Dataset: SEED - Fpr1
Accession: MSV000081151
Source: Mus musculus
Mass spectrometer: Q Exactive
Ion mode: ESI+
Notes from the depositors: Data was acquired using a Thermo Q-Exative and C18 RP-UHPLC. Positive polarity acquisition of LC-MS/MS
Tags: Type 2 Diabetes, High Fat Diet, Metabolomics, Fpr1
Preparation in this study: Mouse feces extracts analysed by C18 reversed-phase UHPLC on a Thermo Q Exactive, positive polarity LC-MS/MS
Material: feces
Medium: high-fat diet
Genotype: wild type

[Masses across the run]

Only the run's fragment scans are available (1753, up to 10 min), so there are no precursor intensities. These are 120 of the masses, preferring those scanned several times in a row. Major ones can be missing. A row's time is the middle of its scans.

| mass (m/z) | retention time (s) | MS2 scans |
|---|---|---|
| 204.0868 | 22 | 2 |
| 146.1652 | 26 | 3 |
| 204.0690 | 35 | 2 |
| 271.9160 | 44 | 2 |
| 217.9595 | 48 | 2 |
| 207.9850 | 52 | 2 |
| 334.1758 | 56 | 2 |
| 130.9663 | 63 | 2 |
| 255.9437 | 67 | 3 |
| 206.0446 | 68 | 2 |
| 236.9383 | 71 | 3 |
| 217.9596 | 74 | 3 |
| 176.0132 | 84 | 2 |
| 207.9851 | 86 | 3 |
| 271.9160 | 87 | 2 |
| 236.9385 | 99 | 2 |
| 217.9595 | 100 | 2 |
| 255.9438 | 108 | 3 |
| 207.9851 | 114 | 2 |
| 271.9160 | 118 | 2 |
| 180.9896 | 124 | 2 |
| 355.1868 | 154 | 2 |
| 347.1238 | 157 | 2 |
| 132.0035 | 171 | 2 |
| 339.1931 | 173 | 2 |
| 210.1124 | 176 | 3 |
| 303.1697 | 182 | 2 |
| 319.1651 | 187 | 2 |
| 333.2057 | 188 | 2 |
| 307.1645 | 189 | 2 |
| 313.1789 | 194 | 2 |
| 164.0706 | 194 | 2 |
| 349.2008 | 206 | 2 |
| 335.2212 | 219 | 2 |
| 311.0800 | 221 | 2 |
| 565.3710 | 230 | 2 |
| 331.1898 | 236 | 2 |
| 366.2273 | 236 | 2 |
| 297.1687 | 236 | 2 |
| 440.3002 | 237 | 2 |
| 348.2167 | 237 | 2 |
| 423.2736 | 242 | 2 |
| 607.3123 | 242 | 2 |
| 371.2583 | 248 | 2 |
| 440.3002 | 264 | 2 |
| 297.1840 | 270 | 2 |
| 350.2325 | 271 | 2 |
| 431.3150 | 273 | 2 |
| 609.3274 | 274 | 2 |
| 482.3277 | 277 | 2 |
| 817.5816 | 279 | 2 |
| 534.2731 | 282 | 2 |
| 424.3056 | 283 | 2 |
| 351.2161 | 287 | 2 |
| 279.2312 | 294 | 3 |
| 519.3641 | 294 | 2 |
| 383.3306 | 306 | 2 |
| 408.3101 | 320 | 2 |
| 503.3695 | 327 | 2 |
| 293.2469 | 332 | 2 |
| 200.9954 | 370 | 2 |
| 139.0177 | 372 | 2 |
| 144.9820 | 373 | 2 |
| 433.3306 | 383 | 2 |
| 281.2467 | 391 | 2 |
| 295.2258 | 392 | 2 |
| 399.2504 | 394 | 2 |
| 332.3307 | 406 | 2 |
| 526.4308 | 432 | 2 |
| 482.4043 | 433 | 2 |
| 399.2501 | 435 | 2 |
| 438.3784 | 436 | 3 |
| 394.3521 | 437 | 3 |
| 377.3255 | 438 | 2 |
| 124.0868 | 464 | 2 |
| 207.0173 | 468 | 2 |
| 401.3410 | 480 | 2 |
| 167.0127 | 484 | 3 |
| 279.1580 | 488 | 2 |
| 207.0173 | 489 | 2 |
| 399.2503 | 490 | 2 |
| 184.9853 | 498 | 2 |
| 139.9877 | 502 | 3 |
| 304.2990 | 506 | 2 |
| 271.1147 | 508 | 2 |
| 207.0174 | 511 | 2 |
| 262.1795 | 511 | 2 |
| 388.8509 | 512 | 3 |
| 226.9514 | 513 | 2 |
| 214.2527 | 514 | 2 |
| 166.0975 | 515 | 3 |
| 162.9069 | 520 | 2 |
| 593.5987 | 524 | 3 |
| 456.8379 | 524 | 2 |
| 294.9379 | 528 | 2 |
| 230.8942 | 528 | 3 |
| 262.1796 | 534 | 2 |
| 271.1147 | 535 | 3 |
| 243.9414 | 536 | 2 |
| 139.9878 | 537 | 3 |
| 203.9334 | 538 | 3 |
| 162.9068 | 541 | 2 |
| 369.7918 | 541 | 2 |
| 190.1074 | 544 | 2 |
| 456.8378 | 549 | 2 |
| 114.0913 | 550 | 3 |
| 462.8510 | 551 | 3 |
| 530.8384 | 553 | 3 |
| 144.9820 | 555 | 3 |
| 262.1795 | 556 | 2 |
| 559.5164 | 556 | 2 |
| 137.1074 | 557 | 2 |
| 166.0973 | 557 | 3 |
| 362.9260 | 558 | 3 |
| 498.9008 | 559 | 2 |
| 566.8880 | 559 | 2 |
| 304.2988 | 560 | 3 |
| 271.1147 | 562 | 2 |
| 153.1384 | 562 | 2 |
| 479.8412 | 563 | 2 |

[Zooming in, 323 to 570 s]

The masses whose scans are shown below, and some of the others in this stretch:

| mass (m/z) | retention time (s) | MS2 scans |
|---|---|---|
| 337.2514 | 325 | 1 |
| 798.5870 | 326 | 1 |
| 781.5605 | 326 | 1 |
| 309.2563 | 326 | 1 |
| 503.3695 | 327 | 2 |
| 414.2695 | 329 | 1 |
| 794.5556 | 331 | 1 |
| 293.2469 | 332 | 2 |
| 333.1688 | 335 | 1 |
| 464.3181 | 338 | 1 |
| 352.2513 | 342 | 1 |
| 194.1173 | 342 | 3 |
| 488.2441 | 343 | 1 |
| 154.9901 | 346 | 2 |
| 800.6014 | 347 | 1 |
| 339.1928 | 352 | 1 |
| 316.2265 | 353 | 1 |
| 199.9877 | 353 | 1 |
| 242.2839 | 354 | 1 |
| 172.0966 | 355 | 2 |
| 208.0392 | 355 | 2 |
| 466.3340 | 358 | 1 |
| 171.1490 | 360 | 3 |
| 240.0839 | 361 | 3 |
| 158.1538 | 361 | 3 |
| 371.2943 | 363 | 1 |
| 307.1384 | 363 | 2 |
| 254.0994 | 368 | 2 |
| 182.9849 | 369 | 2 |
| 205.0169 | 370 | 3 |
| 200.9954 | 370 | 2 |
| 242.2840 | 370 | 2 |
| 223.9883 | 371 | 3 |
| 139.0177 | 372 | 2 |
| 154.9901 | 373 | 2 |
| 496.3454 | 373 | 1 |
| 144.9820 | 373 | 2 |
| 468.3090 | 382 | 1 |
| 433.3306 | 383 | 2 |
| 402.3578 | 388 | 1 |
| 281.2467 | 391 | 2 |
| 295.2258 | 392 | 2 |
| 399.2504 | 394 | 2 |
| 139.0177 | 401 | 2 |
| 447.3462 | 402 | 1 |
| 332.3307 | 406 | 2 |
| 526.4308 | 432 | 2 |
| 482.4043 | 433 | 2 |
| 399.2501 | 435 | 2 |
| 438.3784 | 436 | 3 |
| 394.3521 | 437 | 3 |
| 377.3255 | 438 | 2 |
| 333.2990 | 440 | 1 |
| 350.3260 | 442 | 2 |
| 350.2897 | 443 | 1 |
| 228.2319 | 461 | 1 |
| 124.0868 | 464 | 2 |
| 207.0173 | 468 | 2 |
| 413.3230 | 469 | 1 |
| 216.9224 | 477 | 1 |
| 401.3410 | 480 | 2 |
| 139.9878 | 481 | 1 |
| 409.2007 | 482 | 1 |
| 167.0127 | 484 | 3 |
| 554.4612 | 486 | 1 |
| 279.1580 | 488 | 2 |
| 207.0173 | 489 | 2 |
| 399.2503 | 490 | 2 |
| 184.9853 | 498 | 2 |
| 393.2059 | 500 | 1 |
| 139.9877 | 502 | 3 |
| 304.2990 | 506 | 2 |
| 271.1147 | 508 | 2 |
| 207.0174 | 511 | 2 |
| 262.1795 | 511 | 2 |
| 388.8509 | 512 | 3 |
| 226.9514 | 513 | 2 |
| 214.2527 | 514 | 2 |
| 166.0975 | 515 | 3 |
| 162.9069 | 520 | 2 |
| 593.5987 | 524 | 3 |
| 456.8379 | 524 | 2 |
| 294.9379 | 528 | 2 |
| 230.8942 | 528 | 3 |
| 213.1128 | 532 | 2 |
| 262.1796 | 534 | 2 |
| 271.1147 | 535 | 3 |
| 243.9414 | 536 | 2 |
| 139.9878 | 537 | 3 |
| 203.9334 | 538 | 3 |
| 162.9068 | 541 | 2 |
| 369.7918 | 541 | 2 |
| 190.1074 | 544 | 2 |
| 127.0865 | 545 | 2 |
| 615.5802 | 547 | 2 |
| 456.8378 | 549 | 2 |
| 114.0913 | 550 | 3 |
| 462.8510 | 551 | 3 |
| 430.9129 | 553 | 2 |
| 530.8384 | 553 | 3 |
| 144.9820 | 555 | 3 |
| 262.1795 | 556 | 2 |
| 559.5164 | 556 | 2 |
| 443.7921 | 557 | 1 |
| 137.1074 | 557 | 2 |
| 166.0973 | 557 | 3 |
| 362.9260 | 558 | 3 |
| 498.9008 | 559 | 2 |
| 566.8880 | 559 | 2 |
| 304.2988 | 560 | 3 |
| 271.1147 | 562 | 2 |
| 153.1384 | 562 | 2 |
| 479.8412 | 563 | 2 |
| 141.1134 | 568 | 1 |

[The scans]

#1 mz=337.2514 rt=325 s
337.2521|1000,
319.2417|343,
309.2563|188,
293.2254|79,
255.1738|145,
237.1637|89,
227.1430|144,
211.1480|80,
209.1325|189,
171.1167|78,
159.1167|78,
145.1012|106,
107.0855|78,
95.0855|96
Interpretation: Ion formula C24H33O+; adduct and structure open.
Fragment ions:
  95.0855 C7H11+
  107.0855 C8H11+
  145.1012 C11H13+
  159.1167 C12H15+
  171.1167 C13H15+
  209.1325 C16H17+
  211.1480 C16H19+
  227.1430 C16H19O+
  237.1637 C18H21+
  255.1738 C18H23O+ (loss of C6H10)
  293.2254 C22H29+ (loss of C2H4O)
  309.2563 C23H33+ (loss of CO)
  319.2417 C24H31+ (loss of H2O)
  337.2521 C24H33O+ precursor

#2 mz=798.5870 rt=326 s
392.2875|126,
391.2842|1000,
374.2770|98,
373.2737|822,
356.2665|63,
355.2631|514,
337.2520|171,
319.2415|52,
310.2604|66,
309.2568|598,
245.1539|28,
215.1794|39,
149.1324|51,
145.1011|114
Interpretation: [2M+NH4]+ of C24H38O4; probably 12-Ketolithocholic acid, CC(CCC(=O)O)C1CCC2C3CCC4CC(O)CCC4(C)C3CC(=O)C12C or a near isomer. This ion alone may not settle the call.
Fragment ions:
  145.1011 C11H13+
  149.1324 C11H17+
  309.2568 C23H33+
  319.2415 C24H31+
  337.2520 C24H33O+
  355.2631 C24H35O2+
  373.2737 C24H37O3+
  391.2842 C24H39O4+

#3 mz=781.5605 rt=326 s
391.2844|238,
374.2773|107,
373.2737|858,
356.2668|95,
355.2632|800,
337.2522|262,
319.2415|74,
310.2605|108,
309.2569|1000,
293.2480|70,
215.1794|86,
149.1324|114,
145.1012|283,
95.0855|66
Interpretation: Comes out with scan 2, and together they fit one molecule, C24H38O4, as [2M+NH4]+ there and [2M+H]+ here. The ion is then C48H77O8+.
Fragment ions:
  95.0855 C7H11+
  145.1012 C11H13+
  149.1324 C11H17+
  215.1794 C16H23+
  293.2480 C19H33O2+
  309.2569 C23H33+
  319.2415 C24H31+
  337.2522 C24H33O+
  355.2632 C24H35O2+
  373.2737 C24H37O3+
  391.2844 C24H39O4+

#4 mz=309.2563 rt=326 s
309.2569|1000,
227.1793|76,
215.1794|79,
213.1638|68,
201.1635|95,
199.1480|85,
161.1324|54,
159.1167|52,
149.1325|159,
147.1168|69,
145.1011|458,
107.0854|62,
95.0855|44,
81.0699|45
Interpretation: Ion formula C23H33+; adduct and structure open. May be an in-source fragment.
Fragment ions:
  81.0699 C6H9+
  95.0855 C7H11+
  107.0854 C8H11+
  145.1011 C11H13+
  147.1168 C11H15+
  149.1325 C11H17+
  159.1167 C12H15+
  161.1324 C12H17+
  199.1480 C15H19+
  201.1635 C15H21+
  213.1638 C16H21+ (loss of C7H12)
  215.1794 C16H23+ (loss of C7H10)
  227.1793 C17H23+ (loss of C6H10)
  309.2569 C23H33+ precursor

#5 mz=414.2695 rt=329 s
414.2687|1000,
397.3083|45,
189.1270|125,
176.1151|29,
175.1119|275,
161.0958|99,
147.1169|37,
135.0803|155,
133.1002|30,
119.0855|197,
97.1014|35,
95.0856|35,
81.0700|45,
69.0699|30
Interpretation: Ion formula probably C24H38NaO4+. The selected precursor is its M+1 isotope peak.

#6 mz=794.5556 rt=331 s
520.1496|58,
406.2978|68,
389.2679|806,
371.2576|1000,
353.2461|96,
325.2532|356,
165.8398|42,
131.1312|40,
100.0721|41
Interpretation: [2M+NH4]+ of C24H36O4; best candidate, uncertain: 3,12-Diketocholanic acid, CC(CCC(=O)O)C1CCC2C3CCC4CC(=O)CCC4(C)C3CC(=O)C12C. Class: Steroids and steroid derivatives. This ion alone may not settle the call.
Fragment ions:
  325.2532 C23H33O+
  353.2461 C24H33O2+
  371.2576 C24H35O3+
  389.2679 C24H37O4+

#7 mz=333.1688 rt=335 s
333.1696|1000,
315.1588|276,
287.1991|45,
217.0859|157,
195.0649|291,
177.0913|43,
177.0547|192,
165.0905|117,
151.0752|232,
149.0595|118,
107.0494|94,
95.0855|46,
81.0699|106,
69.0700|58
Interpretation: Ion formula C19H25O5+; adduct and structure open.
Fragment ions:
  69.0700 C5H9+
  81.0699 C6H9+
  95.0855 C7H11+
  107.0494 C7H7O+
  149.0595 C9H9O2+
  151.0752 C9H11O2+
  165.0905 C10H13O2+
  177.0547 C10H9O3+
  177.0913 C11H13O2+
  195.0649 C10H11O4+
  217.0859 C13H13O3+
  315.1588 C19H23O4+ (loss of H2O)
  333.1696 C19H25O5+ precursor

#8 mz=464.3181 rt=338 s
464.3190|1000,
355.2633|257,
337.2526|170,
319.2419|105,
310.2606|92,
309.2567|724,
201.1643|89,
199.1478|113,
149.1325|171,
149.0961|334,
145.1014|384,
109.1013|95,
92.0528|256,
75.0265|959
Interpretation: Ion C27H46NO3S+, likely [M+H]+ of C27H45NO3S; structure open.
Fragment ions:
  75.0265 C3H7S+
  92.0528 C3H10NS+
  109.1013 C8H13+
  145.1014 C11H13+
  149.0961 C10H13O+
  149.1325 C11H17+
  199.1478 C15H19+
  201.1643 C15H21+
  309.2567 C23H33+
  319.2419 C24H31+
  337.2526 C24H33O+
  355.2633 C24H35O2+
  464.3190 C27H46NO3S+ precursor
Ranked candidates for C27H45NO3S [M+H]+:
  CSCCNC(=O)CCC(C)C1CCC2C3CCC4CC(O)CCC4(C)C3CC(=O)C12C (in silico): 0.22
  none of these: 0.78

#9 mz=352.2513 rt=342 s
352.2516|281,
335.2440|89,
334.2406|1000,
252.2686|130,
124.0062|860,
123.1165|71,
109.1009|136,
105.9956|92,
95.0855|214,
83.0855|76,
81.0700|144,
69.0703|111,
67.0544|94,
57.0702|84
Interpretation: Ion C17H38NO4S+, likely [M+H]+ of C17H37NO4S; structure open. Class: Organic sulfonic acids and derivatives.
Fragment ions:
  57.0702 C4H9+
  67.0544 C5H7+
  69.0703 C5H9+
  81.0700 C6H9+
  83.0855 C6H11+
  95.0855 C7H11+
  105.9956 C2H4NO2S+
  109.1009 C8H13+
  123.1165 C9H15+
  124.0062 C2H6NO3S+
  252.2686 C17H34N+
  334.2406 C17H36NO3S+ (loss of H2O)
  352.2516 C17H38NO4S+ precursor

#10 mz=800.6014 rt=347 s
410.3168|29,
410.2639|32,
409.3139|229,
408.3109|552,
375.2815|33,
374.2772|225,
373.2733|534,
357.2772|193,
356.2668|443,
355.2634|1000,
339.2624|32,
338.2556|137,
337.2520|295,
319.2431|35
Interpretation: Ion formula probably C48H82NO8+. This ion alone may not settle the call.
Fragment ions:
  337.2520 C24H33O+
  355.2634 C24H35O2+
  357.2772 C24H37O2+
  373.2733 C24H37O3+
  408.3109 C24H42NO4+

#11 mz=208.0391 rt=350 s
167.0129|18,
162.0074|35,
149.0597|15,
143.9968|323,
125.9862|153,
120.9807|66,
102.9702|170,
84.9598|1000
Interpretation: Probably not a sample metabolite as such: calcium adduct ion, CaC7H10N3O2+.

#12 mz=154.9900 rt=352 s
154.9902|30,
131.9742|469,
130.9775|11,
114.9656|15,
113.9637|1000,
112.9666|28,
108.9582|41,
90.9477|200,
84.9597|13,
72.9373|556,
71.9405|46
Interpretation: Likely inorganic or metal-containing ion.

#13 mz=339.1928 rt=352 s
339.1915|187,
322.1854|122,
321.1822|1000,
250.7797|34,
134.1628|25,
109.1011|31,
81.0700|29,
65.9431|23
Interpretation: Ion C20H28NaO3+, likely [M+Na]+ of C20H28O3; structure open.
Fragment ions:
  321.1822 C20H26NaO2+ (loss of H2O)
  339.1915 C20H28NaO3+ precursor
Ranked candidates for C20H28O3 [M+Na]+:
  CC(C)(O)c1ccc2c(c1)CCC1C(C)(C(=O)O)CCCC21C: 0.46
  CC(C)c1ccc2c(c1)C(O)CC1C(C)(C(=O)O)CCCC21C: 0.10
  none of these: 0.44

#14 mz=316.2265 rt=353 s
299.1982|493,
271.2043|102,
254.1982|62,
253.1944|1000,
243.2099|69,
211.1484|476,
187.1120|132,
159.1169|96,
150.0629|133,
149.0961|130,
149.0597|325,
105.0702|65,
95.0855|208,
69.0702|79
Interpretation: Ion C20H30NO2+, likely [M+NH4]+ of C20H26O2; structure open.
Fragment ions:
  69.0702 C5H9+
  95.0855 C7H11+
  105.0702 C8H9+
  149.0597 C9H9O2+
  149.0961 C10H13O+
  159.1169 C12H15+
  187.1120 C13H15O+
  211.1484 C16H19+
  243.2099 C18H27+ (loss of C2H3NO2)
  253.1944 C19H25+ (loss of CH5NO2)
Ranked candidates for C20H26O2 [M+NH4]+:
  CC(C)c1ccc2c(c1)CC1OC(=O)C3(C)CCCC2(C)C13: 0.13
  CC(C)c1ccc2c(c1)CCC1C3(C)CCCC21C(=O)OC3 (in silico): 0.06
  CC(C)c1ccc2c(c1)CC=C1C(C)(C(=O)O)CCCC12C: 0.05
  none of these: 0.76

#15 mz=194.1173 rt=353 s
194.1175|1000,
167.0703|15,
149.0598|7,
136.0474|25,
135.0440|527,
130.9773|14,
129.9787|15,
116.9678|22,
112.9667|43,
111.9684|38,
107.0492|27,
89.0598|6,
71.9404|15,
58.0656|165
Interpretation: [M]+ of C11H16NO2; best candidate, uncertain: (4-carboxyphenyl)methyl-trimethylazanium, C[N+](C)(C)Cc1ccc(C(=O)O)cc1.
Fragment ions:
  58.0656 C3H8N+
  107.0492 C7H7O+ (loss of C4H9NO)
  135.0440 C8H7O2+ (loss of C3H9N)
  194.1175 C11H16NO2+ precursor
Ranked candidates for C11H16NO2 [M]+:
  (4-carboxyphenyl)methyl-trimethylazanium, C[N+](C)(C)Cc1ccc(C(=O)O)cc1: 0.57
  (3-carboxyphenyl)methyl-trimethylazanium, C[N+](C)(C)Cc1cccc(C(=O)O)c1: 0.06
  none of these: 0.37

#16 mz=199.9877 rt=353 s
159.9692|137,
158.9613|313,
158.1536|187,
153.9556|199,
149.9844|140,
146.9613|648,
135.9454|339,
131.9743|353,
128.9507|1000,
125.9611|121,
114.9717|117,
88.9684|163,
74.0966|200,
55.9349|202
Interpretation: Likely inorganic or metal-containing ion.

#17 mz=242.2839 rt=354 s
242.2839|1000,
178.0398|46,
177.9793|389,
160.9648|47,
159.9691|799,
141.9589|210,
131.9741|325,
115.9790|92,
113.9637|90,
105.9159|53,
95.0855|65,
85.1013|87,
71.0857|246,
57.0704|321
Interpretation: Ion formula C16H36N+; adduct and structure open. Much of the strong signal is not assigned to this ion.

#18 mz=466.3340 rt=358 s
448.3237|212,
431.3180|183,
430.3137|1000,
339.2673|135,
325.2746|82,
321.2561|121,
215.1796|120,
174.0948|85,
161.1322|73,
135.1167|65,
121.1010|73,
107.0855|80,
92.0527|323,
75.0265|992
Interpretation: Ion C27H48NO3S+, likely [M+H]+ of C27H47NO3S; structure open.
Fragment ions:
  75.0265 C3H7S+
  92.0527 C3H10NS+
  107.0855 C8H11+
  121.1010 C9H13+
  135.1167 C10H15+
  161.1322 C12H17+
  174.0948 C8H16NOS+
  215.1796 C16H23+
  321.2561 C24H33+
  325.2746 C20H37O3+
  339.2673 C24H35O+
  430.3137 C27H44NOS+ (loss of 2 H2O)
  448.3237 C27H46NO2S+ (loss of H2O)
Ranked candidates for C27H47NO3S [M+H]+:
  CSCCNC(=O)CCC(C)C1CCC2C3CCC4CC(O)CCC4(C)C3CC(O)C12C: 0.16
  CSCCNC(=O)CCC(C)C1CCC2C3C(O)CC4CC(O)CCC4(C)C3CCC12C: 0.11
  CSCCNC(=O)CCC(C)C1CCC2C3CC(O)C4CC(O)CCC4(C)C3CCC12C (in silico): 0.03
  none of these: 0.70

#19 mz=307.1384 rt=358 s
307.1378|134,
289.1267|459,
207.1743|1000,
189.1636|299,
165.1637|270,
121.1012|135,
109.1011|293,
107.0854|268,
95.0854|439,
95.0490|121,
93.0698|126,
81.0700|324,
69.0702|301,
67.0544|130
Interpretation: Ion formula probably C13H23O8+. The call may need more than this one scan.
Fragment ions:
  67.0544 C5H7+
  69.0702 C5H9+
  81.0700 C6H9+
  93.0698 C7H9+
  95.0490 C6H7O+
  95.0854 C7H11+
  107.0854 C8H11+
  109.1011 C8H13+
  121.1012 C9H13+
  289.1267 C13H21O7+ (loss of H2O)
  307.1378 C13H23O8+ precursor

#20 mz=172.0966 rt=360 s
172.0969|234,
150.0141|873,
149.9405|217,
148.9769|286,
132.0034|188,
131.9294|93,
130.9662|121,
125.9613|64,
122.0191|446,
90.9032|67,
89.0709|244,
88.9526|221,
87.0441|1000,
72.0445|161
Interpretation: Ion formula probably C8H14NO3+. Much of the strong signal is not assigned to this ion.

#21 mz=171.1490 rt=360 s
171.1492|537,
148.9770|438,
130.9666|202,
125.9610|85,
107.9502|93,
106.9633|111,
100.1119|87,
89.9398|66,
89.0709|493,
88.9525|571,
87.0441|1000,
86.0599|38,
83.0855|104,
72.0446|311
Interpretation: Ion C9H19N2O+, likely [M+H]+ of C9H18N2O; structure open. Much of the strong signal is not assigned to this ion.

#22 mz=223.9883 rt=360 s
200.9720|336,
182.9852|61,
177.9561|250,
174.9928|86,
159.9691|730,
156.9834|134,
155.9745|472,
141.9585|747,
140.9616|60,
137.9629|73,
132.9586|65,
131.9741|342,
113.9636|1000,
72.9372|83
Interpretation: Likely inorganic or metal-containing ion.

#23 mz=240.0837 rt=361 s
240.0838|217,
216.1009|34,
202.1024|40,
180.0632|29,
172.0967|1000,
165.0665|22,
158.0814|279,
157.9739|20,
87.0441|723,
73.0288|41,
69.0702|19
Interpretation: Ion formula probably C9H15NNaO5+. This ion alone may not settle the call.
Fragment ions:
  73.0288 C3H5O2+
  87.0441 C4H7O2+
  158.0814 C7H12NO3+ (loss of C2H3NaO2)
  172.0967 C8H14NO3+ (loss of CHNaO2)
  240.0838 C9H15NNaO5+ precursor

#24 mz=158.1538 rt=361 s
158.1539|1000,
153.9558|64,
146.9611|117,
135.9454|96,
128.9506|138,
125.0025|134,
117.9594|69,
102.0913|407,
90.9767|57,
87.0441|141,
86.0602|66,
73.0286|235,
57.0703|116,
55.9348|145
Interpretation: Ion C9H20NO+, likely [M+H]+ of C9H19NO; structure open.

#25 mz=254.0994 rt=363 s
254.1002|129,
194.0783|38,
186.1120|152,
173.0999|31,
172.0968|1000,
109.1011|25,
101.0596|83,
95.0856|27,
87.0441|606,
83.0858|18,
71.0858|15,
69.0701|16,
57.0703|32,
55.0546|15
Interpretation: [M+Na]+ of C10H17NO5; best candidate, uncertain: 2-[acetyl(2-acetyloxyethyl)amino]ethyl acetate, CC(=O)OCCN(CCOC(C)=O)C(C)=O.
Fragment ions:
  87.0441 C4H7O2+
  101.0596 C5H9O2+
  172.0968 C8H14NO3+ (loss of C2H3NaO2)
  186.1120 C9H16NO3+ (loss of CHNaO2)
  254.1002 C10H17NNaO5+ precursor
Ranked candidates for C10H17NO5 [M+Na]+:
  2-[acetyl(2-acetyloxyethyl)amino]ethyl acetate, CC(=O)OCCN(CCOC(C)=O)C(C)=O: 0.65
  none of these: 0.35

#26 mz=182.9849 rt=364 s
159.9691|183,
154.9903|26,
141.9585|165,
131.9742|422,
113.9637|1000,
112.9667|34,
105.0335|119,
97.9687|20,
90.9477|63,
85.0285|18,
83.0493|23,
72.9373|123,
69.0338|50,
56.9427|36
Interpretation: Likely inorganic or metal-containing ion.

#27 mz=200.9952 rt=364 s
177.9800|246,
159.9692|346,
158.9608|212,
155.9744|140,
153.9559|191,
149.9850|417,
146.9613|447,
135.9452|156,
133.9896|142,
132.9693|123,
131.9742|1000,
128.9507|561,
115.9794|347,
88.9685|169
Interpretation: Likely inorganic or metal-containing ion.

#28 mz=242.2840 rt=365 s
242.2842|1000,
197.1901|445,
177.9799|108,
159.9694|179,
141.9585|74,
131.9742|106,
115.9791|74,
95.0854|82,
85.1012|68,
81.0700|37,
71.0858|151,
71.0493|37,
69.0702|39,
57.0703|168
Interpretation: Ion formula C16H36N+; adduct and structure open.

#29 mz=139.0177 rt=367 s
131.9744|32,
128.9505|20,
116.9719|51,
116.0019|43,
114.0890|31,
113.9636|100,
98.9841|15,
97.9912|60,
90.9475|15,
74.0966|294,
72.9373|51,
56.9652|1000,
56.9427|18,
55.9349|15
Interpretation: Likely inorganic or metal-containing ion.

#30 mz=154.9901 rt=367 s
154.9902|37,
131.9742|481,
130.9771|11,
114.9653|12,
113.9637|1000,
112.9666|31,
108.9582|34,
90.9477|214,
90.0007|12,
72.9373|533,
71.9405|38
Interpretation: Likely inorganic or metal-containing ion.

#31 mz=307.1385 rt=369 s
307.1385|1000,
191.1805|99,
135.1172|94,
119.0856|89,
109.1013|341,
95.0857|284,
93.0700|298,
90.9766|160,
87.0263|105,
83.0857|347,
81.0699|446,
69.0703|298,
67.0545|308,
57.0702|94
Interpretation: Ion formula probably C13H23O8+.
Fragment ions:
  57.0702 C4H9+
  67.0545 C5H7+
  69.0703 C5H9+
  81.0699 C6H9+
  83.0857 C6H11+
  93.0700 C7H9+
  95.0857 C7H11+
  109.1013 C8H13+
  119.0856 C9H11+
  135.1172 C10H15+
  307.1385 C13H23O8+ precursor
Ranked candidates for C13H22O8 [M+H]+:
  CC(C)CC1(C(O)CO)OC(=O)C(OO)=C1OC(C)CO: 0.14
  CC(C)CC1(C(O)CO)OC(=O)C(OO)=C1OCC(C)O: 0.04
  CC(C)CC1(C(O)CO)OC(=O)C(OCC(C)O)=C1OO: 0.04
  none of these: 0.78

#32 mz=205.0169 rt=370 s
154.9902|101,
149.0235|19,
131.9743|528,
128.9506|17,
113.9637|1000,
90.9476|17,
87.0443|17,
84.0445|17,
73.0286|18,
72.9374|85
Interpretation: Likely inorganic or metal-containing ion.

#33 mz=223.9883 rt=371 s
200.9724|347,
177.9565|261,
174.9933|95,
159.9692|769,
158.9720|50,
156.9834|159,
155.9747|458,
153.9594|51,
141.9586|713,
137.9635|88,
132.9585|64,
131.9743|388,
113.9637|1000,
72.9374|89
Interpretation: Likely inorganic or metal-containing ion.

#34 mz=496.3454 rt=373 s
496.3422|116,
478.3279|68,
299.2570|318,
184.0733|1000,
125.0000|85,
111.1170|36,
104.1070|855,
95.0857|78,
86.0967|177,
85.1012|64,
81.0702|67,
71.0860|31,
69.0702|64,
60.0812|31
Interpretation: Candidate ion formulas, none certain: C28H50NO4S+, score 0.68. The first would be C28H49NO4S as [M+H]+. Under C28H50NO4S+: assigned ions: 299.2570 C18H35O3+, 104.1070 C5H14NO+, 95.0857 C7H11+, 86.0967 C5H12N+, 85.1012 C6H13+, 81.0702 C6H9+, 69.0702 C5H9+.

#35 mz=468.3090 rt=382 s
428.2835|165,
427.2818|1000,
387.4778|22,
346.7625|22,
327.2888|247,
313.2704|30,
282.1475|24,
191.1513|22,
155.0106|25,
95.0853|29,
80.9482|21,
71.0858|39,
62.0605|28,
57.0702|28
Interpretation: Ion formula probably C22H47NO7P+. The call may need more than this one scan.
Fragment ions:
  327.2888 C20H39O3+
  427.2818 C20H44O7P+ (loss of C2H3N)

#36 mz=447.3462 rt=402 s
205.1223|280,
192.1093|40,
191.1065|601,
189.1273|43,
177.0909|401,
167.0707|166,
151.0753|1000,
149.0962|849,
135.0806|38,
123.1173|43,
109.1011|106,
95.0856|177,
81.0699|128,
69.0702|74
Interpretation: Tentatively 13'-Carboxy-gamma-tocopherol, Cc1c(O)cc2c(c1C)OC(C)(CCCC(C)CCCC(C)CCCC(C)C(=O)O)CC2 or a related isomer (C28H46O4, [M+H]+).
Fragment ions:
  69.0702 C5H9+
  81.0699 C6H9+
  95.0856 C7H11+
  109.1011 C8H13+
  123.1173 C9H15+
  149.0962 C10H13O+
  151.0753 C9H11O2+
  167.0707 C9H11O3+
  177.0909 C11H13O2+
  189.1273 C13H17O+
  191.1065 C12H15O2+
  205.1223 C13H17O2+

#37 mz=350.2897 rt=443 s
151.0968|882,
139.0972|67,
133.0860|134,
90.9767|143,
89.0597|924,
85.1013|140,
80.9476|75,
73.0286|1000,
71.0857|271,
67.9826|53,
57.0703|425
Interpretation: Ion C18H40NO5+, likely [M+NH4]+ of C18H36O5; structure open.
Fragment ions:
  57.0703 C4H9+
  71.0857 C5H11+
  73.0286 C3H5O2+
  85.1013 C6H13+
  151.0968 C6H15O4+
Ranked candidates for C18H36O5 [M+NH4]+:
  CCCCCCCCCCCOCCOCCOCCOC=O (in silico): 0.19
  none of these: 0.81

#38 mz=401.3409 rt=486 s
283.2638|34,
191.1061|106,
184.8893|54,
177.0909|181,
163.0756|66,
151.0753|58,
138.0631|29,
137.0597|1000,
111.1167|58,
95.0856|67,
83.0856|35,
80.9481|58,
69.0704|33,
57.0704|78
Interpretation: Ion formula probably C27H45O2+.
Fragment ions:
  57.0704 C4H9+
  95.0856 C7H11+
  111.1167 C8H15+
  137.0597 C8H9O2+
  151.0753 C9H11O2+
  163.0756 C10H11O2+
  177.0909 C11H13O2+
  191.1061 C12H15O2+

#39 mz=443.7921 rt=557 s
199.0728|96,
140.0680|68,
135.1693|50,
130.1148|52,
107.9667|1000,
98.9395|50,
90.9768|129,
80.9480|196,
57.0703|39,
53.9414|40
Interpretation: Likely inorganic or metal-containing ion.

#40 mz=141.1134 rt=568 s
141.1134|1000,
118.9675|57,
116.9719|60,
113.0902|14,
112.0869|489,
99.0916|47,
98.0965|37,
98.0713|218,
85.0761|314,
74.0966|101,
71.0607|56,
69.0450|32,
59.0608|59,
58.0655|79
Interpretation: Ion C6H13N4+, likely [M+H]+ of C6H12N4; structure open. Class: Diazinanes.
Fragment ions:
  58.0655 C3H8N+ (loss of C3H5N3)
  59.0608 C2H7N2+ (loss of C4H6N2)
  69.0450 C3H5N2+ (loss of C3H8N2)
  71.0607 C3H7N2+ (loss of C3H6N2)
  74.0966 C4H12N+ (loss of C2HN3)
  85.0761 C4H9N2+ (loss of C2H4N2)
  98.0713 C4H8N3+ (loss of C2H5N)
  99.0916 C5H11N2+ (loss of CH2N2)
  112.0869 C5H10N3+ (loss of CH3N)
  141.1134 C6H13N4+ precursor

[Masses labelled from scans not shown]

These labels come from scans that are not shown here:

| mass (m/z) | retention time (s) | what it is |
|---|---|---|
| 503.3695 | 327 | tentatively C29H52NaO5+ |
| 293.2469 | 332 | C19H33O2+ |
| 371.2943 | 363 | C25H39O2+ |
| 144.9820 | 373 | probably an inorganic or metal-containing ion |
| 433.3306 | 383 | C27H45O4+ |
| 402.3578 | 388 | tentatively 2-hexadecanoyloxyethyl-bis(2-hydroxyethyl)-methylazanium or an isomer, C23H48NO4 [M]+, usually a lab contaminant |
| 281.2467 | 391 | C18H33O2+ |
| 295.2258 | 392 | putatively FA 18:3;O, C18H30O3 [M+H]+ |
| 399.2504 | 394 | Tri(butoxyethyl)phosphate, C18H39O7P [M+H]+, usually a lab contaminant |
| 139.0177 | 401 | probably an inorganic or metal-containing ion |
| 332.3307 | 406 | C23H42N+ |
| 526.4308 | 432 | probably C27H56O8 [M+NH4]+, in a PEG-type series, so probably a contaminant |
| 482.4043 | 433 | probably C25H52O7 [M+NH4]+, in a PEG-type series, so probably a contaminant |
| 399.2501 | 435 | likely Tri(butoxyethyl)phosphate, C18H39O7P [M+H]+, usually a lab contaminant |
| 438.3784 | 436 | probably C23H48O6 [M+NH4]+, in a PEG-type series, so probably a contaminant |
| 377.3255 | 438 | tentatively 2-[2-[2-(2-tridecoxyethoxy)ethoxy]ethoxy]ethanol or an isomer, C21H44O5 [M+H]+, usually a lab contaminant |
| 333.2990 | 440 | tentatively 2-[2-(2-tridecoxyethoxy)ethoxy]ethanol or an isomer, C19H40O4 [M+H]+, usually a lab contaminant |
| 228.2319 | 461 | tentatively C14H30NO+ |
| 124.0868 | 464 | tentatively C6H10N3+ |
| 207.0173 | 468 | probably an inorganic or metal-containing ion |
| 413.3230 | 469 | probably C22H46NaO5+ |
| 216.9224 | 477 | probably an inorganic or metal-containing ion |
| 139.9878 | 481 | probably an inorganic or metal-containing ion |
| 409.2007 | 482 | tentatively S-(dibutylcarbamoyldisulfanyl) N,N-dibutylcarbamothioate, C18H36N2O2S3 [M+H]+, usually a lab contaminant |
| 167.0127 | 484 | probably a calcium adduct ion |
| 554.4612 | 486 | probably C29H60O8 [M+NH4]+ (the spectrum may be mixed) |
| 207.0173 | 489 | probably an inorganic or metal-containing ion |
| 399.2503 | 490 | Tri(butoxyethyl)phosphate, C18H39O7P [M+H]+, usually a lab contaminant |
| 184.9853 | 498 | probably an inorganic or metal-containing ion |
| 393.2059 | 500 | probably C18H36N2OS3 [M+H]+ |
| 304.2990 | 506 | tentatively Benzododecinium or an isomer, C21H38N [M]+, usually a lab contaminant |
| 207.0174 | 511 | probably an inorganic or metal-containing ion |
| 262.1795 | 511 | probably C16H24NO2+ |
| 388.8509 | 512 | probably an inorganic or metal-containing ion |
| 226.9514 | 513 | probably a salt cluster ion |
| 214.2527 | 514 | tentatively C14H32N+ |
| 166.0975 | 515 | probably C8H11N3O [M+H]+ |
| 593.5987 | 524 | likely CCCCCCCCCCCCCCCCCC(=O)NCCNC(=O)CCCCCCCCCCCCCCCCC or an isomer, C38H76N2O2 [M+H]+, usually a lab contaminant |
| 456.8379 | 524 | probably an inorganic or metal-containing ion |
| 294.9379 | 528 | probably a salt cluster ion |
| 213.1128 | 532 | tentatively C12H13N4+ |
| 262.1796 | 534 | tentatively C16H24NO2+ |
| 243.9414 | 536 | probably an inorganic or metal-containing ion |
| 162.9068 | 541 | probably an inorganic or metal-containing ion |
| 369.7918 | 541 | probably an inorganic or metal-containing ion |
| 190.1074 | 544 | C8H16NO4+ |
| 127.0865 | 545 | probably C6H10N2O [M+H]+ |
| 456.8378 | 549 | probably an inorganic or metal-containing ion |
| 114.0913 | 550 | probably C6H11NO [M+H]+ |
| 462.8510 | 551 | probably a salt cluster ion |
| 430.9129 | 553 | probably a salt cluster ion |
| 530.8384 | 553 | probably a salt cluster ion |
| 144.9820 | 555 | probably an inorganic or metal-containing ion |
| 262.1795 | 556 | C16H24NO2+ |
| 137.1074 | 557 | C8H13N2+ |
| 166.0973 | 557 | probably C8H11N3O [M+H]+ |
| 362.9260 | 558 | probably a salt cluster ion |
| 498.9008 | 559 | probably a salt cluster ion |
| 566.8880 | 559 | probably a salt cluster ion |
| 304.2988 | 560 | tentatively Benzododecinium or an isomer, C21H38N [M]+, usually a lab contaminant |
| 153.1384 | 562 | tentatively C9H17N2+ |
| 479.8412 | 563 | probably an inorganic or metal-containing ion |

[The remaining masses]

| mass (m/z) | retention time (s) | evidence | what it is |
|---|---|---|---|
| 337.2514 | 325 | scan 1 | C24H33O+ |
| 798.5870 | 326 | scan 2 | likely 12-Ketolithocholic acid or an isomer, C24H38O4 [2M+NH4]+ |
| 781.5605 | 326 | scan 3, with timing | probably [2M+H]+ of the molecule that gives 798.5870 (likely 12-Ketolithocholic acid or an isomer) |
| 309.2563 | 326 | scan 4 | probably C23H33+ |
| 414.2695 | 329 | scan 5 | perhaps an isotope peak of C24H38NaO4+ |
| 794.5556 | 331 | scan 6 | tentatively 3,12-Diketocholanic acid, C24H36O4 [2M+NH4]+ |
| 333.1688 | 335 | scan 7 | C19H25O5+ |
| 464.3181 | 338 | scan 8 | probably C27H45NO3S [M+H]+ |
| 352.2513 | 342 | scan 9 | probably C17H37NO4S [M+H]+ |
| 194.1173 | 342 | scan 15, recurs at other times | tentatively (4-carboxyphenyl)methyl-trimethylazanium, C11H16NO2 [M]+, usually a lab contaminant (perhaps background, or a peak's tail) |
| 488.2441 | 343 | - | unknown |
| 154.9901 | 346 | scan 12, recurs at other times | probably an inorganic or metal-containing ion (perhaps background, or a peak's tail) |
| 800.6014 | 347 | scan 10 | tentatively C48H82NO8+ |
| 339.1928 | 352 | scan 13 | probably C20H28O3 [M+Na]+ |
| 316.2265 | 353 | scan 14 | probably C20H26O2 [M+NH4]+ |
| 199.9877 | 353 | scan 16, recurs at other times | probably an inorganic or metal-containing ion (perhaps background, or a peak's tail) |
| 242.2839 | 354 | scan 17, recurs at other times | probably C16H36N+ (the spectrum may be mixed) (perhaps background, or a peak's tail) |
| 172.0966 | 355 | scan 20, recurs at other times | tentatively C8H14NO3+ (the spectrum may be mixed) (perhaps background, or a peak's tail) |
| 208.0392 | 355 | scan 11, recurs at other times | probably a calcium adduct ion (perhaps background, or a peak's tail) |
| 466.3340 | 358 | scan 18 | probably C27H47NO3S [M+H]+ |
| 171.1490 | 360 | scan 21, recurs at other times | probably C9H18N2O [M+H]+ (the spectrum may be mixed) (perhaps background, or a peak's tail) |
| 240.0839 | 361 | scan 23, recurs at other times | tentatively C9H15NNaO5+ (perhaps background, or a peak's tail) |
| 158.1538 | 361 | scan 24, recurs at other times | probably C9H19NO [M+H]+ (perhaps background, or a peak's tail) |
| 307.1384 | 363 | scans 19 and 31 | tentatively C13H23O8+ |
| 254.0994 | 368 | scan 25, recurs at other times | tentatively 2-[acetyl(2-acetyloxyethyl)amino]ethyl acetate, C10H17NO5 [M+Na]+, usually a lab contaminant (perhaps background, or a peak's tail) |
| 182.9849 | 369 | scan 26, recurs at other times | probably an inorganic or metal-containing ion (perhaps background, or a peak's tail) |
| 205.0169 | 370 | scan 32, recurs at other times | probably an inorganic or metal-containing ion (perhaps background, or a peak's tail) |
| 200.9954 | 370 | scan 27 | probably an inorganic or metal-containing ion |
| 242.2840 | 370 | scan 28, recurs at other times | probably C16H36N+ (perhaps background, or a peak's tail) |
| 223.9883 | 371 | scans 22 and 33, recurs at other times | probably an inorganic or metal-containing ion (perhaps background, or a peak's tail) |
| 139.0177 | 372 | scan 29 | probably an inorganic or metal-containing ion |
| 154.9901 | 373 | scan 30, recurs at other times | probably an inorganic or metal-containing ion (perhaps background, or a peak's tail) |
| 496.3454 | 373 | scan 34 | unknown |
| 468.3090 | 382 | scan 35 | tentatively C22H47NO7P+ |
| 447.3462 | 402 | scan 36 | tentatively 13'-Carboxy-gamma-tocopherol or an isomer, C28H46O4 [M+H]+ |
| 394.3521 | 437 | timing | probably [M+NH4]+ of the molecule that gives 377.3255 (C21H44O5), usually a lab contaminant |
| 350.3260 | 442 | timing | probably [M+NH4]+ of the molecule that gives 333.2990 (tentatively 2-[2-(2-tridecoxyethoxy)ethoxy]ethanol or an isomer), usually a lab contaminant |
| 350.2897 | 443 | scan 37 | probably C18H36O5 [M+NH4]+ |
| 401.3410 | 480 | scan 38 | tentatively C27H45O2+ |
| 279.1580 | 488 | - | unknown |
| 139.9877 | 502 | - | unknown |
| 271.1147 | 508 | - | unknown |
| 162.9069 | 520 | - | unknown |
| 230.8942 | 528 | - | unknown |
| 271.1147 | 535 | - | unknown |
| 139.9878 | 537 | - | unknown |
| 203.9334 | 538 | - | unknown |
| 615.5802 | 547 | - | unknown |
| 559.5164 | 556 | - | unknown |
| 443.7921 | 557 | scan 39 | probably an inorganic or metal-containing ion |
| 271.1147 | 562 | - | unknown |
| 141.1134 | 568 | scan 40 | probably C6H12N4 [M+H]+ |

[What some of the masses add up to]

- At 326 s, 2 masses probably come from one molecule, likely 12-Ketolithocholic acid or an isomer (C24H38O4): 798.5870 [2M+NH4]+ and 781.5605 [2M+H]+.
- At 438 s, 2 masses probably come from one molecule, tentatively 2-[2-[2-(2-tridecoxyethoxy)ethoxy]ethoxy]ethanol or an isomer (C21H44O5), usually a lab contaminant: 377.3255 [M+H]+ and 394.3521 [M+NH4]+.
- At 440 s, 2 masses probably come from one molecule, tentatively 2-[2-(2-tridecoxyethoxy)ethoxy]ethanol or an isomer (C19H40O4), usually a lab contaminant: 333.2990 [M+H]+ and 350.3260 [M+NH4]+.